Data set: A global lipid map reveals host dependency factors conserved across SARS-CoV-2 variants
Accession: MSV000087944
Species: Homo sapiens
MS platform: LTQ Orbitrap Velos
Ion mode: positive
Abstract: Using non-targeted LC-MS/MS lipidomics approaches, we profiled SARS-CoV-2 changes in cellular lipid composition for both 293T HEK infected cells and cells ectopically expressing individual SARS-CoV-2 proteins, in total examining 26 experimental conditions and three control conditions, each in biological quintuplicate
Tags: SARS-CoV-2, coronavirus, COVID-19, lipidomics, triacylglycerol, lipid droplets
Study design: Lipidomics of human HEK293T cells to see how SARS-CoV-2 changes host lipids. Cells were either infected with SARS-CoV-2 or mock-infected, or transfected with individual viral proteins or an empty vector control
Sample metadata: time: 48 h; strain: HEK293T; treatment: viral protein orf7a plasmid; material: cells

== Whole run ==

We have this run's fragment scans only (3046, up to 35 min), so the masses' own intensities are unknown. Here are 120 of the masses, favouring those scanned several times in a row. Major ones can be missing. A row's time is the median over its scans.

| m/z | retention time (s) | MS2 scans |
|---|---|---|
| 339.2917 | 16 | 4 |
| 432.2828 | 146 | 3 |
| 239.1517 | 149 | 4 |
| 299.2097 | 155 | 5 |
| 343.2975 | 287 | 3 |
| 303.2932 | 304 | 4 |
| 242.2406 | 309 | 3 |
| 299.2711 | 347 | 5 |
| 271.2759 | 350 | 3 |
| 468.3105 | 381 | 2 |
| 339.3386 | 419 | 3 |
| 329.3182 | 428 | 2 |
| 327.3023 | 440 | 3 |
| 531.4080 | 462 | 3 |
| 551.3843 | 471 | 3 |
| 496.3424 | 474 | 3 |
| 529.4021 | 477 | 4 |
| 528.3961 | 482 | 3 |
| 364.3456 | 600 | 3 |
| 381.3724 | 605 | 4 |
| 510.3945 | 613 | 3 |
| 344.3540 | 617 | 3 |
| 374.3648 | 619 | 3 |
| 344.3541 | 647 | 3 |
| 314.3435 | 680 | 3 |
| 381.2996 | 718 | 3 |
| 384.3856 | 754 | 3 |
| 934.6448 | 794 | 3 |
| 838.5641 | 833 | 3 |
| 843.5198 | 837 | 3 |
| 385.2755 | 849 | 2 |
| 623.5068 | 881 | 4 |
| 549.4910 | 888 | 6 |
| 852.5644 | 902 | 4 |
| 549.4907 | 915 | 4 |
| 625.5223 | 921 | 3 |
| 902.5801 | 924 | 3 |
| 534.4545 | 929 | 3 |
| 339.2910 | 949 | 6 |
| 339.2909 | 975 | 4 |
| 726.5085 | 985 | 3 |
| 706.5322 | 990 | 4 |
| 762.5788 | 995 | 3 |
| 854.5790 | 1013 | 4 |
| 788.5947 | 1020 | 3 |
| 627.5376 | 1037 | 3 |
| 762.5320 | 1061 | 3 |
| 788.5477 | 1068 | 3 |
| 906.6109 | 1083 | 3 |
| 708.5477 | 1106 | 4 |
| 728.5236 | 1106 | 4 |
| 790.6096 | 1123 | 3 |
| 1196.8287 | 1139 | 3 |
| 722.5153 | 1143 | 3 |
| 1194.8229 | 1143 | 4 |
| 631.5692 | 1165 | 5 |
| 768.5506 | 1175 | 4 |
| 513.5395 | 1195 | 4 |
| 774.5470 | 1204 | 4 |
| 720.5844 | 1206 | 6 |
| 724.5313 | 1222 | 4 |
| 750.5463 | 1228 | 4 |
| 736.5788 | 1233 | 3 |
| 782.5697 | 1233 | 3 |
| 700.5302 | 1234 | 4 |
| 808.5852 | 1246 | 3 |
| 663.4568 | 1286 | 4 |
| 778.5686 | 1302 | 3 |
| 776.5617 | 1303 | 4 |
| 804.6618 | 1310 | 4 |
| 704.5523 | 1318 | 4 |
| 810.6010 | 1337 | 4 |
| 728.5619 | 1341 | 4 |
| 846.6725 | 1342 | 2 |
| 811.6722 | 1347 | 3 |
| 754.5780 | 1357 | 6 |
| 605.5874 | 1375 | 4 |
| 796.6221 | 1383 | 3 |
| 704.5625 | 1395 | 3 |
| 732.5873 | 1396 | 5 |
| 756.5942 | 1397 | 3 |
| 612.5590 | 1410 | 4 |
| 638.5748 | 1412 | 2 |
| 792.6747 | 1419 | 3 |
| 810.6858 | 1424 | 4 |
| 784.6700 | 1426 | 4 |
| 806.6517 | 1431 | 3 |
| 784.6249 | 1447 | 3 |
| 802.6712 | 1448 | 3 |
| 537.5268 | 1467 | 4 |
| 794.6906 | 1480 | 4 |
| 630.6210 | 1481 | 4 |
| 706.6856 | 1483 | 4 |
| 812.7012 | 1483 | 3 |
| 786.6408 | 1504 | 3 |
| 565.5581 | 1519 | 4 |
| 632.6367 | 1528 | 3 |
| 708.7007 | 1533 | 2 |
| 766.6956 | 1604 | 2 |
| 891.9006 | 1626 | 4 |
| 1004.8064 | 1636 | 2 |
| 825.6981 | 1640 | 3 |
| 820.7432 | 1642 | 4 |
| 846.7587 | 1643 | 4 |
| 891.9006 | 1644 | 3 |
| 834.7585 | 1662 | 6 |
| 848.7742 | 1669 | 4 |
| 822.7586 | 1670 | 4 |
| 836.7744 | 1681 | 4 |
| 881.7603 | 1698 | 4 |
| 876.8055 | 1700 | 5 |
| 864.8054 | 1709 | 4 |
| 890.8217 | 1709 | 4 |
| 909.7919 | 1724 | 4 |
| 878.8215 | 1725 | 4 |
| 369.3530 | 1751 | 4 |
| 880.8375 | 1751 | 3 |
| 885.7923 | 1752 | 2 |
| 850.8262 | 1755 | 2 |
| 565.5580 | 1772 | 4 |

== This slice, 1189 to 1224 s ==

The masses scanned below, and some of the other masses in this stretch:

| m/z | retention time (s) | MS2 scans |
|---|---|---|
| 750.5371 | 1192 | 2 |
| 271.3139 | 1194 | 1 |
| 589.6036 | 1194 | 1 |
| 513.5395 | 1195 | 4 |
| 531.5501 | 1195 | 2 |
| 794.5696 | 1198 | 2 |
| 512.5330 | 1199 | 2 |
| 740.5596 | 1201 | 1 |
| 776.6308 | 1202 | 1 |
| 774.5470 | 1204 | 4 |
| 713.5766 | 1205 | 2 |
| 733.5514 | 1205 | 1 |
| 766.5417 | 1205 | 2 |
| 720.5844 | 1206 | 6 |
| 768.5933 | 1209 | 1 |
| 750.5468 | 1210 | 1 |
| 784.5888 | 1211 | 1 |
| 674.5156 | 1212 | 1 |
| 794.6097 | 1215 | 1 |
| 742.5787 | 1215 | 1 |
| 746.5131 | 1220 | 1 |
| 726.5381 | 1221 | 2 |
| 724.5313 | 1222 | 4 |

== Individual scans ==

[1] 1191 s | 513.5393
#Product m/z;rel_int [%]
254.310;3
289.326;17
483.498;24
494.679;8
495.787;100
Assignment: Likely inorganic or metal-containing ion. This scan alone may not settle the call. Confidence 0.78.

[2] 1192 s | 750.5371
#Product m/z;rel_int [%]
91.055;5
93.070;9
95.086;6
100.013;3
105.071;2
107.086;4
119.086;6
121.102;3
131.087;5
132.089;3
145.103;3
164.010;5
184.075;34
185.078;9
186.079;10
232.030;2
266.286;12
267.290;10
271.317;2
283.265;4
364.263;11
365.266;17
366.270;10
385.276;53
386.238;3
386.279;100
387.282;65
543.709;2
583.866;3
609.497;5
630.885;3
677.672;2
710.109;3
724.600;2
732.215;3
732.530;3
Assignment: Low-mass fragments fit 119.086 C9H11+, 95.086 C7H11+, 93.070 C7H9+, 91.055 C7H7+.

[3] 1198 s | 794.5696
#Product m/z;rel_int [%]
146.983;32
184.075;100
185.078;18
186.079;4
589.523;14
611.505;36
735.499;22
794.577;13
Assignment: Tentative composition C43H82NNaO8P+. Confidence 0.67. Class: Glycerophospholipids.
Peaks:
  146.983 C2H5NaO4P+
  589.523 C38H69O4+
  735.499 C40H73NaO8P+ (loss of C3H9N)
  794.577 precursor

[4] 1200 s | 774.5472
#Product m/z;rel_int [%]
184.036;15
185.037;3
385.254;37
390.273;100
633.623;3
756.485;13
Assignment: Tentative composition C45H77NO7P+. This scan alone may not settle the call.

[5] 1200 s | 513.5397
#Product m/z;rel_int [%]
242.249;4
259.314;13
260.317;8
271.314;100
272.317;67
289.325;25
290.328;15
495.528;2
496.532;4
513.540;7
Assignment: Likely inorganic or metal-containing ion. This scan alone may not settle the call. Confidence 0.78.

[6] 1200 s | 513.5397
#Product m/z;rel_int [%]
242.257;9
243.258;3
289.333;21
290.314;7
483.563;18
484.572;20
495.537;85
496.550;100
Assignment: Likely inorganic or metal-containing ion. This scan alone may not settle the call. Confidence 0.77.

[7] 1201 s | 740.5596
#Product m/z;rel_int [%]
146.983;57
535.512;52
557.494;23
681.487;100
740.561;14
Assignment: A weak lead: PC O-32:1, C40H80NO7P, [M+Na]+. Confidence 0.55.
Peaks:
  146.983 C2H5NaO4P+
  535.512 C35H67O3+
  681.487 C37H71NaO7P+ (loss of C3H9N)
  740.561 precursor

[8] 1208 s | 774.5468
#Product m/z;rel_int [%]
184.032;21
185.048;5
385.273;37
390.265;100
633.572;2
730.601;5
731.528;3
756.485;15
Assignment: Tentative composition C45H77NO7P+. Confidence 0.60.
Peaks:
  385.273 C18H42O6P+
  390.265 C23H36NO4+

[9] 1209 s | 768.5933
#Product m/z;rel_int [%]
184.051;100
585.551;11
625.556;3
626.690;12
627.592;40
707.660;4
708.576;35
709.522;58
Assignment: Tentative composition C44H83NO7P+. This scan alone may not settle the call. Confidence 0.70.
Peaks:
  585.551 C39H71NO2+•
  708.576 C42H79NO5P+ (loss of C2H4O2)
  709.522 C41H74O7P+ (loss of C3H9N)

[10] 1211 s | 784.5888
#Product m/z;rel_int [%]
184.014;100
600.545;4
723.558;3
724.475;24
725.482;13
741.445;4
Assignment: Tentative composition C44H83NO8P+. Confidence 0.74.

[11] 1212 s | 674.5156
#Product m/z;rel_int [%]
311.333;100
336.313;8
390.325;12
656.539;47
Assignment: Tentative composition C37H73NO7P+. Confidence 0.73. Class: Glycerophospholipids. This scan alone may not settle the call.
Peaks:
  311.333 C21H43O+

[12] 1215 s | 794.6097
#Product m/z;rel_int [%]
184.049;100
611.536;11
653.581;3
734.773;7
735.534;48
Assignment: Tentative composition C46H85NO7P+. This scan alone may not settle the call.

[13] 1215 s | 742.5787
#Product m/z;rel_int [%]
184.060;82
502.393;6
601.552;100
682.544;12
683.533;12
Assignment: Tentative composition C42H81NO7P+. This scan alone may not settle the call.

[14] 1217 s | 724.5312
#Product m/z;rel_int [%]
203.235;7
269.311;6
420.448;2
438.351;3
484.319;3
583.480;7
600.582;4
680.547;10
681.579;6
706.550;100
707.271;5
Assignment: Tentative composition C41H75NO7P+. This scan alone may not settle the call. Much of the strong signal is not assigned to this ion.

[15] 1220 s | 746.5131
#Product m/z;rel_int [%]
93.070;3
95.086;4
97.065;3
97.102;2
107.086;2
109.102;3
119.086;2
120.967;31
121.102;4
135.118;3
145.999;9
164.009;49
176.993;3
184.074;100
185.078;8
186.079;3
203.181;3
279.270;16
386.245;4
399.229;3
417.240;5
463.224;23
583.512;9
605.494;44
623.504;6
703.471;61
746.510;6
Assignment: Tentative composition C41H74NNaO7P+. Confidence 0.72. Class: Glycerophospholipids.
Peaks:
  95.086 C7H11+
  121.102 C9H13+
  145.999 C2H6NNaO3P+
  164.009 C2H8NNaO4P+
  279.270 C19H35O+
  386.245 C18H38NNaO4P+
  417.240 C19H39NaO6P+
  463.224 C23H37NaO6P+
  583.512 C39H67O3+
  605.494 C39H66NaO3+
  703.471 C39H69NaO7P+ (loss of C2H5N)
  746.510 precursor

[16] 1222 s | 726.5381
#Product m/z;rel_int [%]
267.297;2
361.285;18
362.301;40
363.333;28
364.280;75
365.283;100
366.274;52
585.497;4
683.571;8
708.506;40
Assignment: Tentative composition C41H75NO7P+. The selected precursor is its M+2 isotope peak.

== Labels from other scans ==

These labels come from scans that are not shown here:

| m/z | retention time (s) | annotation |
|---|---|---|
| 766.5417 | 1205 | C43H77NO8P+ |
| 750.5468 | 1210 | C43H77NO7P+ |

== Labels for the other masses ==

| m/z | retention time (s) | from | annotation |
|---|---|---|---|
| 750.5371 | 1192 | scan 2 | unassigned |
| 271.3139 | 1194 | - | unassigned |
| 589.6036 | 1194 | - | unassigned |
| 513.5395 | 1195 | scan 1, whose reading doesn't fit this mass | unassigned |
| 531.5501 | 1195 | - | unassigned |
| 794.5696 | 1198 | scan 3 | tentatively C43H82NNaO8P+ |
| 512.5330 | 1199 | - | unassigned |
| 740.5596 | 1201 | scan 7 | tentatively PC O-32:1, C40H80NO7P [M+Na]+ |
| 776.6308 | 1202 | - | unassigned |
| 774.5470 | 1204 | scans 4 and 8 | tentatively C45H77NO7P+ |
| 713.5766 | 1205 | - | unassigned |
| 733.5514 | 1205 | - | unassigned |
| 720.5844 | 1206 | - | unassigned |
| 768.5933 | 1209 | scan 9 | tentatively C44H83NO7P+ |
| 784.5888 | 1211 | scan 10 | tentatively C44H83NO8P+ |
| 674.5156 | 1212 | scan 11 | tentatively C37H73NO7P+ |
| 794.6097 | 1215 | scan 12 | tentatively C46H85NO7P+ |
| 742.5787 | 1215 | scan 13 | tentatively C42H81NO7P+ |
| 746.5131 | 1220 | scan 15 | tentatively C41H74NNaO7P+ |
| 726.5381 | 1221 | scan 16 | perhaps an isotope peak of C41H75NO7P+ |
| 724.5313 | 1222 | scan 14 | tentatively C41H75NO7P+ (the spectrum may be mixed) |